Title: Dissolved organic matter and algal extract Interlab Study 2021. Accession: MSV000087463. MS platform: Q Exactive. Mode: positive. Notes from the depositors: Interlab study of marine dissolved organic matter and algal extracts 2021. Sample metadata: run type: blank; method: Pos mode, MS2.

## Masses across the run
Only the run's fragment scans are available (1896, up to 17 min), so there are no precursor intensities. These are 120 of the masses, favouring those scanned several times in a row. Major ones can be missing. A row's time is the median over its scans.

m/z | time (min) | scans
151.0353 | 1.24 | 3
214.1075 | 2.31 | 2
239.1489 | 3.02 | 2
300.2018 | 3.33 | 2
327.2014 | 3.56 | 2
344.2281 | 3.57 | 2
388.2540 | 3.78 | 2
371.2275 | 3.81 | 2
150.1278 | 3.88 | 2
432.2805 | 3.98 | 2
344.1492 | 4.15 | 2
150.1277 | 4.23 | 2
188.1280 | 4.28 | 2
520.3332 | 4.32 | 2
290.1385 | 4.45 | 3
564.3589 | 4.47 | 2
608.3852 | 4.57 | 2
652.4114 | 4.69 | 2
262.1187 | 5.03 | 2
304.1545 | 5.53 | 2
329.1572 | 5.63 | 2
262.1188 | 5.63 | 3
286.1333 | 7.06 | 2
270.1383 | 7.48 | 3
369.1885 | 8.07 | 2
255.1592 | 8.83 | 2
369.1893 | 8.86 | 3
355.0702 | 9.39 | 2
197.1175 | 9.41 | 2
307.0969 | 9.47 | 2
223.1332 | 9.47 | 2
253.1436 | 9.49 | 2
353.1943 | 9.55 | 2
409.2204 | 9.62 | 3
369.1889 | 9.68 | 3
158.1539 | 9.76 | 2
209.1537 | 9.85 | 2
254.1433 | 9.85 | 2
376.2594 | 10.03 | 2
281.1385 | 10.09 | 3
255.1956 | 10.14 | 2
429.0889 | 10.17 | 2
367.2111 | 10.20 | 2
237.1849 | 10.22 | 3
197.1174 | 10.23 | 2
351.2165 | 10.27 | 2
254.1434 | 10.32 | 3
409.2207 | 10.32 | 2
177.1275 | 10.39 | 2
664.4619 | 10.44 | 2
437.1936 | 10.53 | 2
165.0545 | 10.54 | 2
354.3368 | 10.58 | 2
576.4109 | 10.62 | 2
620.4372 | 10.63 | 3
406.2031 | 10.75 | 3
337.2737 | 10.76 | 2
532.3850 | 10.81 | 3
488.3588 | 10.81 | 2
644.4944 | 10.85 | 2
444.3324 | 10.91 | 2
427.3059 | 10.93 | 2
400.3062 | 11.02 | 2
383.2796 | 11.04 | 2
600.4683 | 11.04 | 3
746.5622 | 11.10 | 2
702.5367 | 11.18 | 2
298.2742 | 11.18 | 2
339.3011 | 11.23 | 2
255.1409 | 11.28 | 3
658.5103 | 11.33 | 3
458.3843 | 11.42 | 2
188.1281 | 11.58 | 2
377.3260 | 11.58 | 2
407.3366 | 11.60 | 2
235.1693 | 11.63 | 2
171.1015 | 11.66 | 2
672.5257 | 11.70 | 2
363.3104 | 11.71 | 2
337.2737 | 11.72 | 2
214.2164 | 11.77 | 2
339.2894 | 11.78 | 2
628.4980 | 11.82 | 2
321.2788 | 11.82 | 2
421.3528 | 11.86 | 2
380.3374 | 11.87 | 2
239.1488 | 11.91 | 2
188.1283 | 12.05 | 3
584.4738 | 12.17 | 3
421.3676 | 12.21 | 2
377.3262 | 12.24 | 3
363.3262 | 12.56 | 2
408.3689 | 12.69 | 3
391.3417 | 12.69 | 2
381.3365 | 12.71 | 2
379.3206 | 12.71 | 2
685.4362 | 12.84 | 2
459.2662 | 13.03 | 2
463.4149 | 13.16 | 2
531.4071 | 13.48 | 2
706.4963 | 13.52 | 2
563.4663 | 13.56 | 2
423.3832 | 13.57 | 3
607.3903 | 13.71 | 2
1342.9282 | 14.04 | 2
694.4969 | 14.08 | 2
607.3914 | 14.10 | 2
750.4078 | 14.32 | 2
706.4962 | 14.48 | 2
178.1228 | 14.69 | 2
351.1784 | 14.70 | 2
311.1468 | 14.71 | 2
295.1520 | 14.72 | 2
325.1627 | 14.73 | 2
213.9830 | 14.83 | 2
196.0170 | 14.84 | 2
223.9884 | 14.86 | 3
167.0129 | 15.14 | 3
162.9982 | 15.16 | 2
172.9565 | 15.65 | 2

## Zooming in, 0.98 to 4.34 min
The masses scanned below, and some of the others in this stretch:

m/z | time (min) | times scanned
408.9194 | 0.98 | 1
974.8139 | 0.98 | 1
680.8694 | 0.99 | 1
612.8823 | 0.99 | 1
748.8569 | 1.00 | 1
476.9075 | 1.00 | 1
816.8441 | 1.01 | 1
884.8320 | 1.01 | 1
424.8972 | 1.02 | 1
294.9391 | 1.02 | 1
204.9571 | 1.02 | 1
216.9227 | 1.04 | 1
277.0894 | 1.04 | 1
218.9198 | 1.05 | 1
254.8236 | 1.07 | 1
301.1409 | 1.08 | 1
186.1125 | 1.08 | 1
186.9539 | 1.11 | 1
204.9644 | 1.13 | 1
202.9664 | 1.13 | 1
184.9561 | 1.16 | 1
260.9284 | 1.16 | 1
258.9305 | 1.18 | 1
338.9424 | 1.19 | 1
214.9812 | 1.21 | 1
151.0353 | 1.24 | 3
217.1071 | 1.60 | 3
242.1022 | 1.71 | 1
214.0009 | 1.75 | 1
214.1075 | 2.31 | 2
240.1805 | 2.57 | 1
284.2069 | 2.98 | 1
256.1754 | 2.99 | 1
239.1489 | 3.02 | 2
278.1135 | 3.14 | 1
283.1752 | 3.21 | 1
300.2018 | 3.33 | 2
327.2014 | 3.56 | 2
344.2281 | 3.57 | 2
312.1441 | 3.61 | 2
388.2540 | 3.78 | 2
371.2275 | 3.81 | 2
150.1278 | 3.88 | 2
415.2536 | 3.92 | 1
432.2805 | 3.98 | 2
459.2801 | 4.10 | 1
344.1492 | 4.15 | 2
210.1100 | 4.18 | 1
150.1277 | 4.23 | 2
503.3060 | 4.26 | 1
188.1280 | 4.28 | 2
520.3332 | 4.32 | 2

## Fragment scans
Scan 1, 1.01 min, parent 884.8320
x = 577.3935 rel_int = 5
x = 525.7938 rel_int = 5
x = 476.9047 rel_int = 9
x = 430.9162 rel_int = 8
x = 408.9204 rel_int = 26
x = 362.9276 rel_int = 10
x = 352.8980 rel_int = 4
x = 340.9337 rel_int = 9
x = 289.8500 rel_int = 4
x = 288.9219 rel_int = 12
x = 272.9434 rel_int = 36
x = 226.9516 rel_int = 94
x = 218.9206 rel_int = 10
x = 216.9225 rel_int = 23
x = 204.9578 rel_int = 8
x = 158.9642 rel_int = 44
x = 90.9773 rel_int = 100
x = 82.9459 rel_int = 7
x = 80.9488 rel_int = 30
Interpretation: Probably not a sample metabolite as such: salt cluster ion, C12H23O24S2PNa7K2+. Confidence 0.80.

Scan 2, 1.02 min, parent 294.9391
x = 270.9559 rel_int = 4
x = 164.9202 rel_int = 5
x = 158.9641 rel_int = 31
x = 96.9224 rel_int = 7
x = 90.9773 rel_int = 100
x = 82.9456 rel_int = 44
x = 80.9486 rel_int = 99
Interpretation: Reads as salt cluster ion. Confidence 0.80.

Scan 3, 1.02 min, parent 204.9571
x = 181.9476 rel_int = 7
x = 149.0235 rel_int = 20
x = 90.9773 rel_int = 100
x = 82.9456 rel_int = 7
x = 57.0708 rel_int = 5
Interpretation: Reads as inorganic or metal-containing ion. Confidence 0.80.

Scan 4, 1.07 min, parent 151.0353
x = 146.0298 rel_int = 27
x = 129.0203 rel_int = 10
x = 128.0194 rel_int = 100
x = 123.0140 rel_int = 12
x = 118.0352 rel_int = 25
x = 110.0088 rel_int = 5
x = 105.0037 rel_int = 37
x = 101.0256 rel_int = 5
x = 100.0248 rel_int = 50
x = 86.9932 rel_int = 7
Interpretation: Probably not a sample metabolite as such: magnesium adduct ion, MgC5H7N2O2+. Confidence 0.79.

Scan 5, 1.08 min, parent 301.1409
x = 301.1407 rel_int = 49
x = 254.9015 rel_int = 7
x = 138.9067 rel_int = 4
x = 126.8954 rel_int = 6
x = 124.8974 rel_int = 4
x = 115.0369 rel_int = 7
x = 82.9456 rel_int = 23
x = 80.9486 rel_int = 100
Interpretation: Ion formula probably C13H21N2O6+. This scan alone may not settle the call. Much of the strong signal is not assigned to this ion.

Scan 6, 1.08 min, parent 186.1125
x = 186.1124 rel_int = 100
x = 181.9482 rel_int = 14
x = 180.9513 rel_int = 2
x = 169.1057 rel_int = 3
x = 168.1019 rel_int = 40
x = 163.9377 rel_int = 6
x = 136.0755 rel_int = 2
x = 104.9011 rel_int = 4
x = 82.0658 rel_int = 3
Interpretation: [M+H]+ of C9H15NO3; a weak lead is Ecgonine, CN1C2CCC1C(C(=O)O)C(O)C2 or something close to it. Confidence 0.65. Class: Tropane alkaloids.
Chance of each structure for C9H15NO3 [M+H]+:
  0.43 Ecgonine, CN1C2CCC1C(C(=O)O)C(O)C2
  0.06 5-hydroxy-1-azabicyclo[4.2.1]nonane-6-carboxylic acid, O=C(O)C12CCN(CCCC1O)C2
  0.04 C[N+]12CC=C(C[O-])C1(O)C(O)CC2
  0.47 not listed
Peaks:
  82.0658 C5H8N+
  136.0755 C8H10NO+
  168.1019 C9H14NO2+ loss of H2O
  186.1124 precursor

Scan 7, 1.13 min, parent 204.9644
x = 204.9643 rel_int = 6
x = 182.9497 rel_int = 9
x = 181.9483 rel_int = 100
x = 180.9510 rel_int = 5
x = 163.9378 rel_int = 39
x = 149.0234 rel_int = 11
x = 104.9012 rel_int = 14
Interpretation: Reads as inorganic or metal-containing ion. Confidence 0.80.

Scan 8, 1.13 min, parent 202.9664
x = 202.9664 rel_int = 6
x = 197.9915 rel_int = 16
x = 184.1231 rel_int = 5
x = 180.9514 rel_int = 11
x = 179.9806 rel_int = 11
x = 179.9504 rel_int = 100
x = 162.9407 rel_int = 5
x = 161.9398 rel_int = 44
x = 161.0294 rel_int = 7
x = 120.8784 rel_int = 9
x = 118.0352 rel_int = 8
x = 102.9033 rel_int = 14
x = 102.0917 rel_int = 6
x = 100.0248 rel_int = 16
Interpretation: Reads as inorganic or metal-containing ion. Confidence 0.80.

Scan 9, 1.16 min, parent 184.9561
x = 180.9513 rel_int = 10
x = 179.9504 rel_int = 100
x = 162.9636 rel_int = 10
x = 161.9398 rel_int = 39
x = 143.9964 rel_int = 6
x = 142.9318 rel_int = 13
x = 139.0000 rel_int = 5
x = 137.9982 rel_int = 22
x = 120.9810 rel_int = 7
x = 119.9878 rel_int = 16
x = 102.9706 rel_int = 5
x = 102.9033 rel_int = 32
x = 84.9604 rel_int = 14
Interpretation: Reads as inorganic or metal-containing ion. Confidence 0.80.

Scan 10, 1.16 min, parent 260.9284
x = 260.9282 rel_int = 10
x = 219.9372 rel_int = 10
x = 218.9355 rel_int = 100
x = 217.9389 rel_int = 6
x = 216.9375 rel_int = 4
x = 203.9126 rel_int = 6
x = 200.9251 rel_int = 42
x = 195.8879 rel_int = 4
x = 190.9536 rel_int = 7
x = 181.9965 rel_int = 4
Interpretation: Reads as inorganic or metal-containing ion. Confidence 0.80.

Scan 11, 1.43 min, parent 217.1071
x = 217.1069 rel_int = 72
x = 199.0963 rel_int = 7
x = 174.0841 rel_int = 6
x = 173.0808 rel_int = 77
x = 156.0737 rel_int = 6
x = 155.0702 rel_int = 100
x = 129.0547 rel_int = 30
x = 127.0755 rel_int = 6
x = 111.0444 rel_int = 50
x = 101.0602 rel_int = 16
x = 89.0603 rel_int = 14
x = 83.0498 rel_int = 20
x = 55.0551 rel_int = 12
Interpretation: [M+H]+ of C10H16O5; a weak lead is Lactone G (AA-DEG), O=C1CCCCC(=O)OCCOCCO1 or something close to it. Confidence 0.63.
Chance of each structure for C10H16O5 [M+H]+:
  0.36 Lactone G (AA-DEG), O=C1CCCCC(=O)OCCOCCO1
  0.64 not listed
Peaks:
  55.0551 C4H7+
  83.0498 C5H7O+
  89.0603 C4H9O2+
  101.0602 C5H9O2+
  111.0444 C6H7O2+
  127.0755 C7H11O2+ loss of C3H6O3
  129.0547 C6H9O3+ loss of C4H8O2
  155.0702 C8H11O3+ loss of C2H6O2
  173.0808 C8H13O4+ loss of C2H4O
  199.0963 C10H15O4+ loss of H2O
  217.1069 precursor

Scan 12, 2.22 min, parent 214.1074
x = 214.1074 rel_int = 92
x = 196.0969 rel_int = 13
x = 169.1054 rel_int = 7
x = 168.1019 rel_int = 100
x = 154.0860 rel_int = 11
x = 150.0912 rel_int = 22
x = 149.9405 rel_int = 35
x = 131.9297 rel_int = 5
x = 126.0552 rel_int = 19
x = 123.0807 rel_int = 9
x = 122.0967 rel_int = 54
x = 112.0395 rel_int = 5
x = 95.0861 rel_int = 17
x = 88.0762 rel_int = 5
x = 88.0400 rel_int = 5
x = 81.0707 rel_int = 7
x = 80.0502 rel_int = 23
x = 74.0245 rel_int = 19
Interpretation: Level 2: kainic acid | C10H15NO4 | [M+H]+ | C=C(C)C1CNC(C(=O)O)C1CC(=O)O. Compound class: Carboxylic acids and derivatives.
Peaks:
  74.0245 C2H4NO2+
  80.0502 C5H6N+
  81.0707 C6H9+
  88.0400 C3H6NO2+
  95.0861 C7H11+
  112.0395 C5H6NO2+
  122.0967 C8H12N+ loss of C2H4O4
  126.0552 C6H8NO2+ loss of C4H8O2
  150.0912 C9H12NO+ loss of CH2O2 + H2O
  154.0860 C8H12NO2+ loss of C2H4O2
  168.1019 C9H14NO2+ loss of CH2O2
  196.0969 C10H14NO3+ loss of H2O
  214.1074 precursor

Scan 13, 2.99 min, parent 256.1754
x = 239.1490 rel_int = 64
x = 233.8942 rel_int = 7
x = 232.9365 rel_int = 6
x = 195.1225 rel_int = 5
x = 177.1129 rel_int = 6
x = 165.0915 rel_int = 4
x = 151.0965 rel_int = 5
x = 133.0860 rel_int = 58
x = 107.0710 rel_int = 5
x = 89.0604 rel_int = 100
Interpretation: Best structure, with high confidence: pentaethylene glycol, OCCOCCOCCOCCOCCO (C10H22O6, [M+NH4]+). Confidence 0.90. Class: Organooxygen compounds.
Chance of each structure for C10H22O6 [M+NH4]+:
  0.90 pentaethylene glycol, OCCOCCOCCOCCOCCO
  0.10 not listed
Peaks:
  89.0604 C4H9O2+
  107.0710 C4H11O3+
  133.0860 C6H13O3+
  151.0965 C6H15O4+
  177.1129 C8H17O4+
  195.1225 C8H19O5+ loss of C2H7NO
  239.1490 C10H23O6+ loss of NH3

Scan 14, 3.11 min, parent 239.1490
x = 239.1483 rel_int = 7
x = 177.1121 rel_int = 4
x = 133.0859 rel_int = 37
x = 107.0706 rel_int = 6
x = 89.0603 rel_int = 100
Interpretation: Appears at about the same time as scan 13, and the two masses fit one molecule, C10H22O6, as [M+NH4]+ there and [M+H]+ here. [M+H]+ of C10H22O6, probably pentaethylene glycol, OCCOCCOCCOCCOCCO. Confidence 0.90. Class: Organooxygen compounds.
Chance of each structure for C10H22O6 [M+H]+:
  0.90 pentaethylene glycol, OCCOCCOCCOCCOCCO
  0.10 not listed
Peaks:
  89.0603 C4H9O2+
  107.0706 C4H11O3+
  133.0859 C6H13O3+
  177.1121 C8H17O4+ loss of C2H6O2
  239.1483 precursor

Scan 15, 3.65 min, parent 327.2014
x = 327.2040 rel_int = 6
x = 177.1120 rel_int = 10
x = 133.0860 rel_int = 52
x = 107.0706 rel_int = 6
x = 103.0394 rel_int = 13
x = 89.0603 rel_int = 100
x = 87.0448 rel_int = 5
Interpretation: Best structure, with high confidence: heptaethylene glycol, OCCOCCOCCOCCOCCOCCOCCO (C14H30O8, [M+H]+). Confidence 0.96. Class: Organooxygen compounds.
Chance of each structure for C14H30O8 [M+H]+:
  0.96 heptaethylene glycol, OCCOCCOCCOCCOCCOCCOCCO
  0.04 not listed
Peaks:
  87.0448 C4H7O2+
  89.0603 C4H9O2+
  103.0394 C4H7O3+
  107.0706 C4H11O3+
  133.0860 C6H13O3+
  177.1120 C8H17O4+
  327.2040 precursor

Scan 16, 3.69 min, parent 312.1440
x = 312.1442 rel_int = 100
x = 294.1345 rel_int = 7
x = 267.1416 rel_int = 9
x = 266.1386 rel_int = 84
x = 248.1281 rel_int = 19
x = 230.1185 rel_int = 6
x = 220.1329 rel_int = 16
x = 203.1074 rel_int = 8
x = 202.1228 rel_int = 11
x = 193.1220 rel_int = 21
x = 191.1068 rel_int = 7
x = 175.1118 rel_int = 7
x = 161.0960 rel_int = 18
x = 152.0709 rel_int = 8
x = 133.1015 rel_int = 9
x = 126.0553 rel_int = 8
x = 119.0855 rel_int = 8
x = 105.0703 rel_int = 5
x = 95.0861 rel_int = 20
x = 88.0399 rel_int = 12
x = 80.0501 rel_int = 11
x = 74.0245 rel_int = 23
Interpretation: 3-Pyrrolidineacetic acid, 2-carboxy-4-[(1Z,3E,5R)-5-carboxy-1-methyl-1,3-hexadien-1-yl]-, (2S,3S,4S)-, C15H21NO6, [M+H]+, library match (level 2). SMILES CC(=CC=CC(C)C(=O)O)C1CNC(C(=O)O)C1CC(=O)O. Compound class: Organic acids and derivatives > Carboxylic acids and derivatives.
Peaks:
  74.0245 C2H4NO2+
  80.0501 C5H6N+
  88.0399 C3H6NO2+
  95.0861 C7H11+
  119.0855 C9H11+
  126.0553 C6H8NO2+
  133.1015 C10H13+
  152.0709 C8H10NO2+
  161.0960 C11H13O+
  175.1118 C12H15O+
  191.1068 C12H15O2+
  193.1220 C12H17O2+
  202.1228 C13H16NO+
  203.1074 C13H15O2+
  220.1329 C13H18NO2+ loss of C2H4O4
  230.1185 C14H16NO2+
  248.1281 C14H18NO3+ loss of CH2O2 + H2O
  266.1386 C14H20NO4+ loss of CH2O2
  294.1345 C15H20NO5+ loss of H2O
  312.1442 precursor

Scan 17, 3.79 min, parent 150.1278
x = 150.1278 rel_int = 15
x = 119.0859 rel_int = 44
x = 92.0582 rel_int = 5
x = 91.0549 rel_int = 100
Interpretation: The ion is C10H16N+. Confidence 1.00. Class: Benzene and substituted derivatives.
Peaks:
  91.0549 C7H7+ loss of C3H9N
  119.0859 C9H11+ loss of CH5N
  150.1278 precursor

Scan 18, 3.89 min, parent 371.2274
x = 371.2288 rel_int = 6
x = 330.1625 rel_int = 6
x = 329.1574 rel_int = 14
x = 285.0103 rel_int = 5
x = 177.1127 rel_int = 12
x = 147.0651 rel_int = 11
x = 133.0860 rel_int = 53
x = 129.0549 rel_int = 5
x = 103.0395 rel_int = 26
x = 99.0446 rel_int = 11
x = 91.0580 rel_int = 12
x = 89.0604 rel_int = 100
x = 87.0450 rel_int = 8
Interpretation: The ion is C16H35O9+. Confidence 0.99. Class: Organooxygen compounds.
Peaks:
  87.0450 C4H7O2+
  89.0604 C4H9O2+
  99.0446 C5H7O2+
  103.0395 C4H7O3+
  129.0549 C6H9O3+
  133.0860 C6H13O3+
  147.0651 C6H11O4+
  177.1127 C8H17O4+
  371.2288 precursor

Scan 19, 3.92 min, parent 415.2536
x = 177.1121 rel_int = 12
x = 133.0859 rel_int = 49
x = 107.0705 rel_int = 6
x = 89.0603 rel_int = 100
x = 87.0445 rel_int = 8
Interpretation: C18H38O10, [M+H]+: Nonaethylene glycol or an isomer (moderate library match). OCCOCCOCCOCCOCCOCCOCCOCCOCCO. Class: Organic oxygen compounds / Organooxygen compounds.
Peaks:
  87.0445 C4H7O2+
  89.0603 C4H9O2+
  107.0705 C4H11O3+
  133.0859 C6H13O3+
  177.1121 C8H17O4+

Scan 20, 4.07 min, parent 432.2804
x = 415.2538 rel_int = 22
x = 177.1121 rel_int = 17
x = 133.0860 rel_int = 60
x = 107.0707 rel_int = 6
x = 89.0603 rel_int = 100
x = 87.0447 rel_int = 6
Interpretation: Elutes with scan 19, and together they fit one molecule, C18H38O10, as [M+H]+ there and [M+NH4]+ here. [M+NH4]+ of C18H38O10, probably Nonaethylene glycol, OCCOCCOCCOCCOCCOCCOCCOCCOCCO. Confidence 0.88. Class: Organooxygen compounds.
Chance of each structure for C18H38O10 [M+NH4]+:
  0.88 Nonaethylene glycol, OCCOCCOCCOCCOCCOCCOCCOCCOCCO
  0.12 not listed
Peaks:
  87.0447 C4H7O2+
  89.0603 C4H9O2+
  107.0707 C4H11O3+
  133.0860 C6H13O3+
  177.1121 C8H17O4+
  415.2538 C18H39O10+ loss of NH3

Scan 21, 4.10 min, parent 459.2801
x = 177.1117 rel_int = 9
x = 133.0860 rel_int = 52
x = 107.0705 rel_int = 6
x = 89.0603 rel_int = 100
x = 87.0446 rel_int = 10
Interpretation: Best structure, with high confidence: decaethylene glycol, OCCOCCOCCOCCOCCOCCOCCOCCOCCOCCO (C20H42O11, [M+H]+). Confidence 0.91. Class: Organooxygen compounds.
Chance of each structure for C20H42O11 [M+H]+:
  0.91 decaethylene glycol, OCCOCCOCCOCCOCCOCCOCCOCCOCCOCCO
  0.09 not listed
Peaks:
  87.0446 C4H7O2+
  89.0603 C4H9O2+
  107.0705 C4H11O3+
  133.0860 C6H13O3+
  177.1117 C8H17O4+

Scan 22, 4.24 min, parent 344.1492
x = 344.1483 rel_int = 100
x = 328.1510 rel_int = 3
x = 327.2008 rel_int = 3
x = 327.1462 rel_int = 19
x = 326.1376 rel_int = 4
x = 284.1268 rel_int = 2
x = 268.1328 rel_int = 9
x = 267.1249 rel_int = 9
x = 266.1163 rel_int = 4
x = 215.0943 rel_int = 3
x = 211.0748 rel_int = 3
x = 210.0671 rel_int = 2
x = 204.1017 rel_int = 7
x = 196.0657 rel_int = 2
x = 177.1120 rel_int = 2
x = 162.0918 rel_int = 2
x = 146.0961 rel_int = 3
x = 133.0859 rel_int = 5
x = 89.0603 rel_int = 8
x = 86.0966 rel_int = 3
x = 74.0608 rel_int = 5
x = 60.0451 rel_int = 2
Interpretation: The ion is C19H22NO5+. Confidence 1.00.
Peaks:
  60.0451 C2H6NO+
  74.0608 C3H8NO+
  86.0966 C5H12N+
  146.0961 C10H12N+
  162.0918 C10H12NO+
  204.1017 C12H14NO2+
  211.0748 C14H11O2+
  267.1249 C14H19O5+ loss of C5H3N
  268.1328 C17H18NO2+ loss of C2H4O3
  284.1268 C17H18NO3+ loss of C2H4O2
  326.1376 C19H20NO4+ loss of H2O
  344.1483 precursor

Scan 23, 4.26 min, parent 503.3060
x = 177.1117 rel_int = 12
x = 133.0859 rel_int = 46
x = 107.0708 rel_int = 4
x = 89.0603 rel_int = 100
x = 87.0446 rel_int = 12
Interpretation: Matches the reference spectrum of undecaethylene glycol. Formula C22H46O12, ion [M+H]+, structure OCCOCCOCCOCCOCCOCCOCCOCCOCCOCCOCCO.
Peaks:
  87.0446 C4H7O2+
  89.0603 C4H9O2+
  107.0708 C4H11O3+
  133.0859 C6H13O3+
  177.1117 C8H17O4+

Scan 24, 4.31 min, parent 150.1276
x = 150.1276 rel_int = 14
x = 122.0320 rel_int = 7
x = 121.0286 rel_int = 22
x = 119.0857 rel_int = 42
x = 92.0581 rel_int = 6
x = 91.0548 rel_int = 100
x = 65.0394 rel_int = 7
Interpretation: The ion is C10H16N+. Confidence 1.00.
Peaks:
  65.0394 C5H5+ loss of C5H11N
  91.0548 C7H7+ loss of C3H9N
  119.0857 C9H11+ loss of CH5N
  150.1276 precursor

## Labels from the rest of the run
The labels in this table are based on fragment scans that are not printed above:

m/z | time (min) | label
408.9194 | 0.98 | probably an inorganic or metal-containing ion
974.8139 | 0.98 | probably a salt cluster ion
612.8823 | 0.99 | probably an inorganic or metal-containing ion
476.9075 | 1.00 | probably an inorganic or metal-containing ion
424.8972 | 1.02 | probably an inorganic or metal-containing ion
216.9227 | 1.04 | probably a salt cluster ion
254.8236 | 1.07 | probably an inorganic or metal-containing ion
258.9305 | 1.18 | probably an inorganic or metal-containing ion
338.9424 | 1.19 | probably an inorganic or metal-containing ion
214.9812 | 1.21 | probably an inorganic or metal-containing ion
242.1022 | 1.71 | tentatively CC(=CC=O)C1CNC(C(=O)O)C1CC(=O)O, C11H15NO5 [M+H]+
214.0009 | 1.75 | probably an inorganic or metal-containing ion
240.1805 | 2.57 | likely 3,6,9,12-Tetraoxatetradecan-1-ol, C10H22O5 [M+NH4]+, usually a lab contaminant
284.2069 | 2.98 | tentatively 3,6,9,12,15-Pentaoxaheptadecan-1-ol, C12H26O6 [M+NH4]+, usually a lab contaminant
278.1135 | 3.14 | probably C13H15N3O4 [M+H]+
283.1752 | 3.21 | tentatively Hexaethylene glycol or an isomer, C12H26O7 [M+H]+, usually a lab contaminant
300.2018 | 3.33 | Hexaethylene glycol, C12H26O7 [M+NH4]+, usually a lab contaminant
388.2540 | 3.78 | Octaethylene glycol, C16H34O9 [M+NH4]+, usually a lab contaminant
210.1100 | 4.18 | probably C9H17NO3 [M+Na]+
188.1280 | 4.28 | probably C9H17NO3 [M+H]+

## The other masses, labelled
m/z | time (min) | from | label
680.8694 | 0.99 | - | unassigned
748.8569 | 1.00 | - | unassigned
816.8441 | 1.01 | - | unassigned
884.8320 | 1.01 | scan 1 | probably a salt cluster ion
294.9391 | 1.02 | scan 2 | probably a salt cluster ion
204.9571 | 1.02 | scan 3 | probably an inorganic or metal-containing ion
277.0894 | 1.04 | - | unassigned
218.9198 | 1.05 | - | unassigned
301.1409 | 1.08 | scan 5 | tentatively C13H21N2O6+ (the spectrum may be mixed)
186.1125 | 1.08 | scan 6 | tentatively Ecgonine or an isomer, C9H15NO3 [M+H]+
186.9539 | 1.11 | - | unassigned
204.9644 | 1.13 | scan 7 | probably an inorganic or metal-containing ion
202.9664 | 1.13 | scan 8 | probably an inorganic or metal-containing ion
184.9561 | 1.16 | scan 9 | probably an inorganic or metal-containing ion
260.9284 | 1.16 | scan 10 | probably an inorganic or metal-containing ion
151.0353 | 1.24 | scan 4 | probably a magnesium adduct ion
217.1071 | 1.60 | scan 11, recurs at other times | tentatively Lactone G (AA-DEG) or an isomer, C10H16O5 [M+H]+, usually a lab contaminant (perhaps background, or a peak's tail)
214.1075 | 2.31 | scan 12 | putatively kainic acid, C10H15NO4 [M+H]+
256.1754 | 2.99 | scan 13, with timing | probably [M+NH4]+ of the molecule that gives 239.1489 (likely pentaethylene glycol), usually a lab contaminant
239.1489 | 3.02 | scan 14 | likely pentaethylene glycol, C10H22O6 [M+H]+, usually a lab contaminant
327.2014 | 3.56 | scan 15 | heptaethylene glycol, C14H30O8 [M+H]+, usually a lab contaminant
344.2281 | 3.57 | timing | probably [M+NH4]+ of the molecule that gives 327.2014 (heptaethylene glycol), usually a lab contaminant
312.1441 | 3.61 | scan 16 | putatively 3-Pyrrolidineacetic acid, 2-carboxy-4-[(1Z,3E,5R)-5-carboxy-1-methyl-1,3-hexadien-1-yl]-, (2S,3S,4S)-, C15H21NO6 [M+H]+
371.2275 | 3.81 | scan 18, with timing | probably [M+H]+ of the molecule that gives 388.2540 (Octaethylene glycol), usually a lab contaminant
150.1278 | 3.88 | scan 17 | C10H16N+
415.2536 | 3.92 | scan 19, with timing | probably [M+H]+ of the molecule that gives 432.2805 (likely Nonaethylene glycol), usually a lab contaminant
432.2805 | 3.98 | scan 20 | likely Nonaethylene glycol, C18H38O10 [M+NH4]+, usually a lab contaminant
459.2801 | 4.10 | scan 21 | decaethylene glycol, C20H42O11 [M+H]+, usually a lab contaminant
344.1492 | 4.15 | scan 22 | C19H22NO5+
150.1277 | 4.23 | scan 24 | C10H16N+
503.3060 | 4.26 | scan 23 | putatively undecaethylene glycol, C22H46O12 [M+H]+, usually a lab contaminant
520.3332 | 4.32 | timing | probably [M+NH4]+ of the molecule that gives 503.3060 (putatively undecaethylene glycol), usually a lab contaminant

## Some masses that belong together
- At 3.02 min, 2 masses probably come from one molecule, likely pentaethylene glycol (C10H22O6), usually a lab contaminant: 239.1489 [M+H]+ and 256.1754 [M+NH4]+.
- At 3.56 min, 2 masses probably come from one molecule, heptaethylene glycol (C14H30O8), usually a lab contaminant: 327.2014 [M+H]+ and 344.2281 [M+NH4]+.
- At 3.78 min, 2 masses probably come from one molecule, Octaethylene glycol (C16H34O9), usually a lab contaminant: 388.2540 [M+NH4]+ and 371.2275 [M+H]+.
- At 3.98 min, 2 masses probably come from one molecule, likely Nonaethylene glycol (C18H38O10), usually a lab contaminant: 432.2805 [M+NH4]+ and 415.2536 [M+H]+.
- At 4.26 min, 2 masses probably come from one molecule, putatively undecaethylene glycol (C22H46O12), usually a lab contaminant: 503.3060 [M+H]+ and 520.3332 [M+NH4]+.